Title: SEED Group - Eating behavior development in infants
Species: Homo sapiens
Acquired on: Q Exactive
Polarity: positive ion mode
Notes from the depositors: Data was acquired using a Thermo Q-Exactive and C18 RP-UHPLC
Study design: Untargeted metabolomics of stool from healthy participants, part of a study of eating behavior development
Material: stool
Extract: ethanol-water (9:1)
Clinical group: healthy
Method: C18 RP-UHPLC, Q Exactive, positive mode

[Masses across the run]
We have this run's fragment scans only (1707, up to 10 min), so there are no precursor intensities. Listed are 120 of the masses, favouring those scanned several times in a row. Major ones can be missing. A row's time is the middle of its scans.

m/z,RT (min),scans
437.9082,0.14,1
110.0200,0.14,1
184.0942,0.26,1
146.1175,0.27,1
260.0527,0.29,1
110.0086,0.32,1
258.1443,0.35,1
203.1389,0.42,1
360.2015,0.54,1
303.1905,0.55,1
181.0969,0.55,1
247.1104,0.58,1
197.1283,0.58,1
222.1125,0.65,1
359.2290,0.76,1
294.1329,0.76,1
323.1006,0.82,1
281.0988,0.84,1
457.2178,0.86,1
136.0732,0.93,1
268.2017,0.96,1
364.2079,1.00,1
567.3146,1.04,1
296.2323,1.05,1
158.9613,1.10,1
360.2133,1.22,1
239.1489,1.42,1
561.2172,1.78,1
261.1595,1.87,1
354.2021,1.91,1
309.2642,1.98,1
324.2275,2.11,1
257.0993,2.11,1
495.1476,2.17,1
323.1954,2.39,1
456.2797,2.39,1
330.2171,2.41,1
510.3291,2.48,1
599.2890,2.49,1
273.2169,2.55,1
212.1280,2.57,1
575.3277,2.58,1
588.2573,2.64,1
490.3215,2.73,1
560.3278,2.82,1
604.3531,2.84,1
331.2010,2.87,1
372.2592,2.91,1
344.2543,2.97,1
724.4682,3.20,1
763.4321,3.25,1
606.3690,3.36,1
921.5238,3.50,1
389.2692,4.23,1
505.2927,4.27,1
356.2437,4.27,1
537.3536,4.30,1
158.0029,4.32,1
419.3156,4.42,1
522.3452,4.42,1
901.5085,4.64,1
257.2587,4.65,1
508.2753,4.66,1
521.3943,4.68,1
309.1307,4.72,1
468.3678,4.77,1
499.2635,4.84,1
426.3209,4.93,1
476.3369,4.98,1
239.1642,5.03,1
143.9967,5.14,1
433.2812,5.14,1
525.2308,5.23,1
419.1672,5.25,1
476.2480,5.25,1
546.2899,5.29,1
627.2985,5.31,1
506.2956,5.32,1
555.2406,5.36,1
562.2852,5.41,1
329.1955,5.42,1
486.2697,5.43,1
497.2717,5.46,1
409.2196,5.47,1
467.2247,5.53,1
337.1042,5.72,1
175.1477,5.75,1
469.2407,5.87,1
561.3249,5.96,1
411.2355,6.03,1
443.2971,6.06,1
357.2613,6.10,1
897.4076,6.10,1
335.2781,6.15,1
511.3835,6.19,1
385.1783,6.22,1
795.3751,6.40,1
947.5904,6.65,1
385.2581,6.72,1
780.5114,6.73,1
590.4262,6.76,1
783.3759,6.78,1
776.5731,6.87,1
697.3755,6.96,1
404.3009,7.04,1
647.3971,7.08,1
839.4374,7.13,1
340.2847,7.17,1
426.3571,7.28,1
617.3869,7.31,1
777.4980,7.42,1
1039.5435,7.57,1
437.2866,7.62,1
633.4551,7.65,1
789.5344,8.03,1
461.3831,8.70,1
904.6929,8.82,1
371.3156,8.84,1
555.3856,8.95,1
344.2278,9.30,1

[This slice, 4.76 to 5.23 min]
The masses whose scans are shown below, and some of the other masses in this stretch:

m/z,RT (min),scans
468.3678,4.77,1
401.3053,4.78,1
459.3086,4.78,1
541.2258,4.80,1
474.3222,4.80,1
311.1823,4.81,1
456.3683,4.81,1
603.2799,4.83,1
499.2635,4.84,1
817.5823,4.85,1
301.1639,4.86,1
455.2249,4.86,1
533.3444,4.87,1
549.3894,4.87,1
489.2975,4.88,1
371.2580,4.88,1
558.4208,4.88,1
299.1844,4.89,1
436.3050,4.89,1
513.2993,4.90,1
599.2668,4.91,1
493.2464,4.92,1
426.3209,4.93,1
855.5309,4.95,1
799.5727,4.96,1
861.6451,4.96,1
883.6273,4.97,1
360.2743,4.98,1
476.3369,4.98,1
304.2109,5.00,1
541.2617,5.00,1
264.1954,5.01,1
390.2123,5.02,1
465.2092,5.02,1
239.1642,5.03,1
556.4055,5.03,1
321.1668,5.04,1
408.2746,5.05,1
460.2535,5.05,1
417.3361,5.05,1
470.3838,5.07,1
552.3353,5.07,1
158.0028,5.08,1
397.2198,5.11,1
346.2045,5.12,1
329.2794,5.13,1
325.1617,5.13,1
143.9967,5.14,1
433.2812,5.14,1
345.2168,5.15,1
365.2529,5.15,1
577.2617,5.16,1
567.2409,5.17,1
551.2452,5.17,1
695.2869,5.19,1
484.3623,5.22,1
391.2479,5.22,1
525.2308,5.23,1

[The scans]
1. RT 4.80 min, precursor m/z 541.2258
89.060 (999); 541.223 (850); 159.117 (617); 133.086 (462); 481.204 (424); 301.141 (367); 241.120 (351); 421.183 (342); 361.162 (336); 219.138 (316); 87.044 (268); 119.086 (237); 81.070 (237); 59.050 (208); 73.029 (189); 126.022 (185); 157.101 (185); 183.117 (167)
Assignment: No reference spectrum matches. No confident formula. Losses from the precursor: C2H4O2 to 481.204, C6H12O6 to 361.162. Small ions: 159.117 C12H15+, 157.101 C12H13+, 119.086 C9H11+, 89.060 C4H9O2+, 87.044 C4H7O2+, 81.070 C6H9+, 73.029 C3H5O2+, 59.050 C3H7O+.

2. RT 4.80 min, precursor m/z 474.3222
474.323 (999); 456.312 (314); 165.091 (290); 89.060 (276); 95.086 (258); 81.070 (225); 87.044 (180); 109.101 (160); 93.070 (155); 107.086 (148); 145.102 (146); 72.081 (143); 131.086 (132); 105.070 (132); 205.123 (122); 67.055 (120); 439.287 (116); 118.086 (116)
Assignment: Ion formula probably C28H44NO5+. (p = 0.63).
Peak assignments: 474.323 C28H44NO5+ (precursor); 456.312 C28H42NO4+ loss of H2O; 205.123 C13H17O2+; 165.091 C10H13O2+; 145.102 C11H13+; 131.086 C10H11+; 118.086 C5H12NO2+; 109.101 C8H13+; 107.086 C8H11+; 105.070 C8H9+; 95.086 C7H11+; 93.070 C7H9+; 87.044 C4H7O2+; 81.070 C6H9+; 72.081 C4H10N+; 67.055 C5H7+

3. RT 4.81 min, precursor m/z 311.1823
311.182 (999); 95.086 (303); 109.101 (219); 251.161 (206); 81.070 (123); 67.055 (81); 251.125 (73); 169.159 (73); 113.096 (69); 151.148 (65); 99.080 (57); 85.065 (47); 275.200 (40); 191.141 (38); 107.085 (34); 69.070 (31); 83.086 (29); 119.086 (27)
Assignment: C15H28NaO5+; most likely C15H28O5 as [M+Na]+. No structure assigned. This scan alone may not settle the call. (p = 0.76).
Peak assignments: 311.182 C15H28NaO5+ (precursor); 251.161 C13H24NaO3+ loss of C2H4O2; 251.125 C12H20NaO4+ loss of C3H8O; 191.141 C11H20NaO+ loss of C4H8O4; 169.159 C11H21O+ loss of C4H7NaO4; 151.148 C11H19+ loss of C4H9NaO5; 119.086 C9H11+; 113.096 C7H13O+ loss of C8H15NaO4; 109.101 C8H13+; 107.085 C8H11+; 99.080 C6H11O+; 95.086 C7H11+; 85.065 C5H9O+; 83.086 C6H11+; 81.070 C6H9+; 69.070 C5H9+; 67.055 C5H7+

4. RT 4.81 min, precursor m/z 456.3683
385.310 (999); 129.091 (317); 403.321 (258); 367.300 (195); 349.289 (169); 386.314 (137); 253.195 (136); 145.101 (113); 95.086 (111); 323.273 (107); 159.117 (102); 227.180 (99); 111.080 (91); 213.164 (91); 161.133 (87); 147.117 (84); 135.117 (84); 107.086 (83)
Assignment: [M+NH4]+ of C26H46O5; a weak lead is CC(O)C(O)CCC(C)C1CCC2C3C(O)CC4CC(O)CCC4(C)C3CC(O)C12C or something close to it. (p = 0.52).
Chance of each structure for C26H46O5 [M+NH4]+: 0.22 CC(O)C(O)CCC(C)C1CCC2C3C(O)CC4CC(O)CCC4(C)C3CC(O)C12C; 0.13 CC(CCC(O)CCO)C1CCC2C3C(O)CC4CC(O)CCC4(C)C3CC(O)C12C; 0.65 something else
Peak assignments: 403.321 C26H43O3+ loss of 2 H2O + NH3; 385.310 C26H41O2+; 367.300 C26H39O+; 323.273 C24H35+; 227.180 C17H23+; 213.164 C16H21+; 161.133 C12H17+; 159.117 C12H15+; 147.117 C11H15+; 145.101 C11H13+; 135.117 C10H15+; 129.091 C7H13O2+; 111.080 C7H11O+; 107.086 C8H11+; 95.086 C7H11+

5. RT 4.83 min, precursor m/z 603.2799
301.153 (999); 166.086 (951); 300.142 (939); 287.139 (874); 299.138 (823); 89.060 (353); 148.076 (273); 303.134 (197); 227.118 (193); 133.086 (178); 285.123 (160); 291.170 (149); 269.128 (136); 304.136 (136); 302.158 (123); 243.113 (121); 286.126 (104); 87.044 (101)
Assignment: Ion formula probably C33H39N4O7+. (p = 0.59).
Peak assignments: 304.136 C11H20N4O6+•; 303.134 C16H19N2O4+; 301.153 C17H21N2O3+; 300.142 C12H20N4O5+•; 299.138 C17H19N2O3+; 291.170 C16H23N2O3+; 287.139 C16H19N2O3+; 286.126 C11H18N4O5+•; 285.123 C16H17N2O3+; 269.128 C16H17N2O2+; 243.113 C14H15N2O2+; 227.118 C14H15N2O+; 166.086 C9H12NO2+; 148.076 C9H10NO+; 87.044 C4H7O2+

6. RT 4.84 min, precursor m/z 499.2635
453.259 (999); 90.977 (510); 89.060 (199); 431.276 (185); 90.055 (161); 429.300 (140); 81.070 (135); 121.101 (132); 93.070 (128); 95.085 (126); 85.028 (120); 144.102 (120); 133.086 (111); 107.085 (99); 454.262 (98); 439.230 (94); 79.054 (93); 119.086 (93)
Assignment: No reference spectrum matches. No confident formula. Losses from the precursor: CH2O2 to 453.259. Small ions: 144.102 C7H14NO2+, 121.101 C9H13+, 119.086 C9H11+, 107.085 C8H11+, 95.085 C7H11+, 93.070 C7H9+, 90.055 C3H8NO2+, 89.060 C4H9O2+, 85.028 C4H5O2+, 81.070 C6H9+, 79.054 C6H7+.

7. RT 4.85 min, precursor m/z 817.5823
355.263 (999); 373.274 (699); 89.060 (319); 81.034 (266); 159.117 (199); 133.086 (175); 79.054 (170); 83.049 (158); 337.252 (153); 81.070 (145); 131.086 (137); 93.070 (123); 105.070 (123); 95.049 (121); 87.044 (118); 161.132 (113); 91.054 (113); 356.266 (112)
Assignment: Composition C48H81O10+; not identified further. This scan alone may not settle the call. (p = 0.98).
Peak assignments: 373.274 C24H37O3+; 355.263 C24H35O2+; 337.252 C24H33O+; 161.132 C12H17+; 159.117 C12H15+; 131.086 C10H11+; 105.070 C8H9+; 95.049 C6H7O+; 93.070 C7H9+; 91.054 C7H7+; 87.044 C4H7O2+; 83.049 C5H7O+; 81.070 C6H9+; 81.034 C5H5O+; 79.054 C6H7+

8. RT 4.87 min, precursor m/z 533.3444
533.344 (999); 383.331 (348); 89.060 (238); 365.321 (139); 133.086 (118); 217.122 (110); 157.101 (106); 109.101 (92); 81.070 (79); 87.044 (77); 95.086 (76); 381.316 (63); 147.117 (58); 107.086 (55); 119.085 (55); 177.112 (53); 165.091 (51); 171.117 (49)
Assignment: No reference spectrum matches. No confident formula. Small ions: 171.117 C13H15+, 157.101 C12H13+, 147.117 C11H15+, 119.085 C9H11+, 109.101 C8H13+, 107.086 C8H11+, 95.086 C7H11+, 89.060 C4H9O2+, 87.044 C4H7O2+, 81.070 C6H9+.

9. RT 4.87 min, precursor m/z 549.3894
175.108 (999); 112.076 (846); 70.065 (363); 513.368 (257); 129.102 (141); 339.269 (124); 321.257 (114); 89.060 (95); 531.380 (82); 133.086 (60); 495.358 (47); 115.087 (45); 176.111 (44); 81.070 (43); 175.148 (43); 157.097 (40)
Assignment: C31H53N2O6+; most likely C31H52N2O6 as [M+H]+. No structure assigned. (p = 0.96).
Chance of each structure for C31H52N2O6 [M+H]+: 0.17 CC(=O)NC(CCCNC(=O)CCC(C)C1CCC2C3CCC4CC(O)CCC4(C)C3CC(O)C12C)C(=O)O; 0.14 CC(=O)NC(CCCNC(=O)CCC(C)C1CCC2C3C(O)CC4CC(O)CCC4(C)C3CCC12C)C(=O)O; 0.11 CC(=O)NCCCC(NC(=O)CCC(C)C1CCC2C3CCC4CC(O)CCC4(C)C3CC(O)C12C)C(=O)O (in silico); 0.09 CC(=O)NC(CCCNC(=O)CCC(C)C1CCC2C3CC(O)C4CC(O)CCC4(C)C3CCC12C)C(=O)O; 0.49 something else
Peak assignments: 531.380 C31H51N2O5+ loss of H2O; 513.368 C31H49N2O4+ loss of 2 H2O; 495.358 C31H47N2O3+ loss of 3 H2O; 339.269 C24H35O+; 175.148 C13H19+; 175.108 C7H15N2O3+; 157.097 C7H13N2O2+; 129.102 C6H13N2O+; 115.087 C5H11N2O+; 112.076 C6H10NO+; 81.070 C6H9+; 70.065 C4H8N+

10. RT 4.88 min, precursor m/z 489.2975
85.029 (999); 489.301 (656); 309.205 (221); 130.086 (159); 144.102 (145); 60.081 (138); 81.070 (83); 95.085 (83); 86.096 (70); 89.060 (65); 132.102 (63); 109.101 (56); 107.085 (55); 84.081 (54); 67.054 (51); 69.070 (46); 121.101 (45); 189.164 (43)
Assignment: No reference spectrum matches. No confident formula. Small ions: 144.102 C7H14NO2+, 132.102 C6H14NO2+, 130.086 C6H12NO2+, 109.101 C8H13+, 107.085 C8H11+, 95.085 C7H11+, 89.060 C4H9O2+, 86.096 C5H12N+, 85.029 C4H5O2+, 84.081 C5H10N+, 81.070 C6H9+, 67.054 C5H7+, 60.081 C3H10N+.

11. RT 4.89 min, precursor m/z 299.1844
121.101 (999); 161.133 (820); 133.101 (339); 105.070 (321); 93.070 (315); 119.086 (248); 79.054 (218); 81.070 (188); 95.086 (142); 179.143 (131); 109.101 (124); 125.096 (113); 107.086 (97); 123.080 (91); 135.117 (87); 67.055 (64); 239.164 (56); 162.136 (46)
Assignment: C16H27O5+; most likely C16H26O5 as [M+H]+. No structure assigned. (p = 0.75).
Peak assignments: 239.164 C14H23O3+ loss of C2H4O2; 179.143 C12H19O+ loss of C4H8O4; 161.133 C12H17+ loss of C4H10O5; 135.117 C10H15+ loss of C6H12O5; 125.096 C8H13O+ loss of C8H14O4; 123.080 C8H11O+ loss of C8H16O4; 121.101 C9H13+ loss of C7H14O5; 119.086 C9H11+ loss of C7H16O5; 109.101 C8H13+ loss of C8H14O5; 107.086 C8H11+ loss of C8H16O5; 105.070 C8H9+ loss of C8H18O5; 95.086 C7H11+; 93.070 C7H9+; 81.070 C6H9+; 79.054 C6H7+; 67.055 C5H7+

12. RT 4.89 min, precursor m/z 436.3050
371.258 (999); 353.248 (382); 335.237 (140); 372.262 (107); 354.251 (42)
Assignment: Ion formula probably C25H42NO5+. This scan alone may not settle the call. (p = 0.86).
Peak assignments: 371.258 C24H35O3+; 353.248 C24H33O2+; 335.237 C24H31O+

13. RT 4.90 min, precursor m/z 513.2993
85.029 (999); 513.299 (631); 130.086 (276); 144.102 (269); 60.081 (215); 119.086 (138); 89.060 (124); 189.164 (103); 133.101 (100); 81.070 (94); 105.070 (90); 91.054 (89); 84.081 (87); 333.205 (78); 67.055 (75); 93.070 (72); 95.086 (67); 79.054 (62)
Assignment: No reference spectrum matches. Ranked ion formulas (unconfirmed): C26H45N2O6S+, score 0.47. Small ions: 144.102 C7H14NO2+, 130.086 C6H12NO2+, 119.086 C9H11+, 105.070 C8H9+, 95.086 C7H11+, 93.070 C7H9+, 91.054 C7H7+, 89.060 C4H9O2+, 85.029 C4H5O2+, 84.081 C5H10N+, 81.070 C6H9+, 79.054 C6H7+, 67.055 C5H7+, 60.081 C3H10N+.

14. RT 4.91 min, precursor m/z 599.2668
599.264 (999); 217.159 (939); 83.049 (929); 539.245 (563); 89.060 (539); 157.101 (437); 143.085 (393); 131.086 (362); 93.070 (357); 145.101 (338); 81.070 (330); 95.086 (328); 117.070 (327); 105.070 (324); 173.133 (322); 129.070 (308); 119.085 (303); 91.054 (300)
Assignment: Ion formula probably C27H44NaO13+. Another ion of the same compound would help confirm this. (p = 0.69).
Peak assignments: 599.264 C27H44NaO13+ (precursor); 539.245 C25H40NaO11+ loss of C2H4O2; 217.159 C15H21O+; 173.133 C13H17+; 157.101 C12H13+; 145.101 C11H13+; 143.085 C11H11+; 131.086 C10H11+; 129.070 C10H9+; 119.085 C9H11+; 117.070 C9H9+; 105.070 C8H9+; 95.086 C7H11+; 93.070 C7H9+; 91.054 C7H7+; 89.060 C4H9O2+; 83.049 C5H7O+; 81.070 C6H9+

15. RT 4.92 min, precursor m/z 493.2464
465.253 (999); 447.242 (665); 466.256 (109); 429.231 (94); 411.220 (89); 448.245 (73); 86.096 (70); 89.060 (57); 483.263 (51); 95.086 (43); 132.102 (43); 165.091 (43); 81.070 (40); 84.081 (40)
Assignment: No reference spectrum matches. No confident formula. Losses from the precursor: CO to 465.253, CH2O2 to 447.242. Small ions: 89.060 C4H9O2+, 86.096 C5H12N+.

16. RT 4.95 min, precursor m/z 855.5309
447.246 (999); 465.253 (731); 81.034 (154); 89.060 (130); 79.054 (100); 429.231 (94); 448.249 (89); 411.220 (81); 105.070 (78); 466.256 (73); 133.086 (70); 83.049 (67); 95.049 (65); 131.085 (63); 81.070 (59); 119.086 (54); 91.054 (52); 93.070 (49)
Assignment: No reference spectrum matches. No confident formula. Small ions: 131.085 C10H11+, 119.086 C9H11+, 105.070 C8H9+, 95.049 C6H7O+, 91.054 C7H7+, 89.060 C4H9O2+, 83.049 C5H7O+, 81.070 C6H9+, 81.034 C5H5O+, 79.054 C6H7+.

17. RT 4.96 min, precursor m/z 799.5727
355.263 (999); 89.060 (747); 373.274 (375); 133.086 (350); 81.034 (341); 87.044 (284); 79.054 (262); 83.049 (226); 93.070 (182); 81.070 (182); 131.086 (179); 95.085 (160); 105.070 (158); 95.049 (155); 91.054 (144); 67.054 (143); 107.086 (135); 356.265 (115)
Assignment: Composition C48H79O9+; not identified further. Another ion of the same compound would help confirm this. (p = 0.95).
Peak assignments: 373.274 C24H37O3+; 355.263 C24H35O2+; 131.086 C10H11+; 107.086 C8H11+; 105.070 C8H9+; 95.085 C7H11+; 95.049 C6H7O+; 93.070 C7H9+; 91.054 C7H7+; 87.044 C4H7O2+; 83.049 C5H7O+; 81.070 C6H9+; 81.034 C5H5O+; 79.054 C6H7+; 67.054 C5H7+

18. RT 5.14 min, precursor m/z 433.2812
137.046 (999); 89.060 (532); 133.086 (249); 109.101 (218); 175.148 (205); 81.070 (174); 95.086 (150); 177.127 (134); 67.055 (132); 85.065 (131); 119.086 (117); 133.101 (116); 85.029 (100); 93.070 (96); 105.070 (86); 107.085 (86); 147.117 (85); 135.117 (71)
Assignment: Ion formula probably C23H37N4O4+. This scan alone may not settle the call. (p = 0.74).
Peak assignments: 177.127 C12H17O+; 175.148 C13H19+; 147.117 C11H15+; 137.046 C5H5N4O+; 135.117 C10H15+; 119.086 C9H11+; 109.101 C8H13+; 107.085 C8H11+; 105.070 C8H9+; 95.086 C7H11+; 93.070 C7H9+; 85.065 C5H9O+; 85.029 C4H5O2+; 81.070 C6H9+; 67.055 C5H7+

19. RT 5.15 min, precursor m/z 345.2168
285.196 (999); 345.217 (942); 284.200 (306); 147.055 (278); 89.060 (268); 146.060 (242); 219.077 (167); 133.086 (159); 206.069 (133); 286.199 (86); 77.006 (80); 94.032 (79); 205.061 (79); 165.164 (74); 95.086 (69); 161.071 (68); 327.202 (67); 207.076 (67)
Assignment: C20H29N2O3+; most likely C20H28N2O3 as [M+H]+. No structure assigned. (p = 0.82).
Peak assignments: 345.217 C20H29N2O3+ (precursor); 285.196 C18H25N2O+ loss of C2H4O2; 284.200 C19H26NO+ loss of CH3NO2; 219.077 C11H11N2O3+ loss of C9H18; 207.076 C10H11N2O3+ loss of C10H18; 206.069 C10H10N2O3+•; 205.061 C10H9N2O3+ loss of C10H20; 165.164 C12H21+ loss of C8H8N2O3; 161.071 C9H9N2O+ loss of C11H20O2; 147.055 C8H7N2O+ loss of C12H22O2; 146.060 C9H8NO+ loss of C11H21NO2; 95.086 C7H11+

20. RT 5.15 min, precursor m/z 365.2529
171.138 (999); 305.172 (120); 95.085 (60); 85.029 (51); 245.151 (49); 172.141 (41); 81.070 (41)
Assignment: C18H37O7+; most likely C18H36O7 as [M+H]+. No structure assigned. (p = 0.98). Likely class: Fatty Acyls.
Chance of each structure for C18H36O7 [M+H]+: 0.18 CCCCCCCC(=O)OCCOCCOCCOCCOCCO; 0.16 CCCCC(CC)C(=O)OCCOCCOCCOCCOCCO; 0.66 something else
Peak assignments: 171.138 C10H19O2+ loss of C8H18O5; 95.085 C7H11+; 85.029 C4H5O2+; 81.070 C6H9+

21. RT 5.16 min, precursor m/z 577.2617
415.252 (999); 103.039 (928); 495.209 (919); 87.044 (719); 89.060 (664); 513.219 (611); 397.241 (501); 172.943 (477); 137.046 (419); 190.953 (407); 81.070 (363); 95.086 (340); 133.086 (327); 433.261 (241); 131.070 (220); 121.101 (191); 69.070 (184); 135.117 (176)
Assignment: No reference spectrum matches. No confident formula. Small ions: 137.046 C5H5N4O+, 135.117 C10H15+, 131.070 C6H11O3+, 121.101 C9H13+, 103.039 C4H7O3+, 95.086 C7H11+, 89.060 C4H9O2+, 87.044 C4H7O2+, 81.070 C6H9+, 69.070 C5H9+.

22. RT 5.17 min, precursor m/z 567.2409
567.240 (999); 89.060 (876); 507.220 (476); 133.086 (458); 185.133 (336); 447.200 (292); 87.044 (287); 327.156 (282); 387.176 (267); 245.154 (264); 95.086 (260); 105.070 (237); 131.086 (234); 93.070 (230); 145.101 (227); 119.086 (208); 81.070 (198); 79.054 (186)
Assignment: Ion formula probably C26H40NaO12+. (p = 0.59).
Peak assignments: 567.240 C26H40NaO12+ (precursor); 507.220 C24H36NaO10+ loss of C2H4O2; 327.156 C18H24NaO4+; 245.154 C16H21O2+; 185.133 C14H17+; 145.101 C11H13+; 131.086 C10H11+; 119.086 C9H11+; 105.070 C8H9+; 95.086 C7H11+; 93.070 C7H9+; 89.060 C4H9O2+; 87.044 C4H7O2+; 81.070 C6H9+; 79.054 C6H7+

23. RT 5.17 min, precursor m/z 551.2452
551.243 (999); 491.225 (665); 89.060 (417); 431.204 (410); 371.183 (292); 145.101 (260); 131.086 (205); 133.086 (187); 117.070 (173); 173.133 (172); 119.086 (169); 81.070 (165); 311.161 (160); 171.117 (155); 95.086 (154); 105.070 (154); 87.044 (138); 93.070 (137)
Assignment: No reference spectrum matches. Ranked ion formulas (unconfirmed): C23H39N2O13+, score 0.37; C21H44O14P+, score 0.11; C26H40NaO11+, score 0.09. Losses from the precursor: C2H4O2 to 491.225, C6H12O6 to 371.183. Small ions: 173.133 C13H17+, 171.117 C13H15+, 145.101 C11H13+, 131.086 C10H11+, 119.086 C9H11+, 117.070 C9H9+, 105.070 C8H9+, 95.086 C7H11+, 93.070 C7H9+, 89.060 C4H9O2+, 87.044 C4H7O2+, 81.070 C6H9+.

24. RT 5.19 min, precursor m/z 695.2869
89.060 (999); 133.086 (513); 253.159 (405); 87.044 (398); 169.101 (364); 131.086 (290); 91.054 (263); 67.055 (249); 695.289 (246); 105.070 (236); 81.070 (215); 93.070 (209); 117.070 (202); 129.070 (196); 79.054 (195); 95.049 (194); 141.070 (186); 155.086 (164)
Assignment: Ion formula probably C32H48NaO15+. Another ion of the same compound would help confirm this. (p = 0.60).
Peak assignments: 695.289 C32H48NaO15+ (precursor); 253.159 C18H21O+; 169.101 C13H13+; 155.086 C12H11+; 141.070 C11H9+; 131.086 C10H11+; 129.070 C10H9+; 117.070 C9H9+; 105.070 C8H9+; 95.049 C6H7O+; 93.070 C7H9+; 91.054 C7H7+; 89.060 C4H9O2+; 87.044 C4H7O2+; 81.070 C6H9+; 79.054 C6H7+; 67.055 C5H7+

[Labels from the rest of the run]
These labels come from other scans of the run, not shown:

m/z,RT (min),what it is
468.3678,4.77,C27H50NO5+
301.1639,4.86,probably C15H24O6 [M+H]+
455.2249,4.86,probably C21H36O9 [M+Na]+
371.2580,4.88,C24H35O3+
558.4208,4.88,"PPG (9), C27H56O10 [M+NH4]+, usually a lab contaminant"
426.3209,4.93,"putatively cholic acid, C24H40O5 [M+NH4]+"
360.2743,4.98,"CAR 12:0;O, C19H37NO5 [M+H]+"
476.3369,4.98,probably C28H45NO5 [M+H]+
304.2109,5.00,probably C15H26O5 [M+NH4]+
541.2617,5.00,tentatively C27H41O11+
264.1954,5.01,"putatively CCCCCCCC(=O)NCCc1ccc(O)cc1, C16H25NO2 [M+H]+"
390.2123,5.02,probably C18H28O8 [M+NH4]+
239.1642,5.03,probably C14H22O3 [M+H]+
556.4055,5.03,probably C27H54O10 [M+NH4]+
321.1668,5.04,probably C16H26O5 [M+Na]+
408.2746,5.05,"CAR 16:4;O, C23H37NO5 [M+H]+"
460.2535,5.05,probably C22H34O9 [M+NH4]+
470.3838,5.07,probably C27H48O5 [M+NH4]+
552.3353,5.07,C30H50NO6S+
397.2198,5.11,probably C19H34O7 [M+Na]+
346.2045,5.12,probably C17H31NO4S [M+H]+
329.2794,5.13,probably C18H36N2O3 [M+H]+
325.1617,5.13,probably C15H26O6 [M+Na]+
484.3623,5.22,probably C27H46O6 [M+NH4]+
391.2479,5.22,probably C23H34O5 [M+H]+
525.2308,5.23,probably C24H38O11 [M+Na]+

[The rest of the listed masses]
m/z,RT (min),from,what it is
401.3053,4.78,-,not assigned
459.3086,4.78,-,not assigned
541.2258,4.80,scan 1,not assigned
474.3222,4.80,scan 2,tentatively C28H44NO5+
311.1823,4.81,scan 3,probably C15H28O5 [M+Na]+
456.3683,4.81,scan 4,"tentatively CC(O)C(O)CCC(C)C1CCC2C3C(O)CC4CC(O)CCC4(C)C3CC(O)C12C or an isomer, C26H46O5 [M+NH4]+"
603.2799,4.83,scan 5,tentatively C33H39N4O7+
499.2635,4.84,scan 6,not assigned
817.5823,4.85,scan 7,probably C48H81O10+
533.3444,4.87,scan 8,not assigned
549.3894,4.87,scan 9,probably C31H52N2O6 [M+H]+
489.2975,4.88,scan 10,not assigned
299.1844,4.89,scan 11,probably C16H26O5 [M+H]+
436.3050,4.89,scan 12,tentatively C25H42NO5+
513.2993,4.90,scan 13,not assigned
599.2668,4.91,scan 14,tentatively C27H44NaO13+
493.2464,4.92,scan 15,not assigned
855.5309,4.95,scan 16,not assigned
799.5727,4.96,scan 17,probably C48H79O9+
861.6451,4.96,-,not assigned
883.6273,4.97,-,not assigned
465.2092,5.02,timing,probably [M+Na]+ of the molecule that gives 460.2535 (C22H34O9)
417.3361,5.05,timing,probably [M+H-2H2O]+ of the molecule that gives 470.3838 (C27H48O5)
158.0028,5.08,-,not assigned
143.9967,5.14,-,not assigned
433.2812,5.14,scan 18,tentatively C23H37N4O4+
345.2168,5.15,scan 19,probably C20H28N2O3 [M+H]+
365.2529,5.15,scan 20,probably C18H36O7 [M+H]+
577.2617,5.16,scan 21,not assigned
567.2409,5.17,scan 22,tentatively C26H40NaO12+
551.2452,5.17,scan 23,not assigned
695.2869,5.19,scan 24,tentatively C32H48NaO15+

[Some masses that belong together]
- At 5.05 min, 2 masses probably come from one molecule, C22H34O9: 460.2535 [M+NH4]+ and 465.2092 [M+Na]+.
- At 5.07 min, 2 masses probably come from one molecule, C27H48O5: 470.3838 [M+NH4]+ and 417.3361 [M+H-2H2O]+.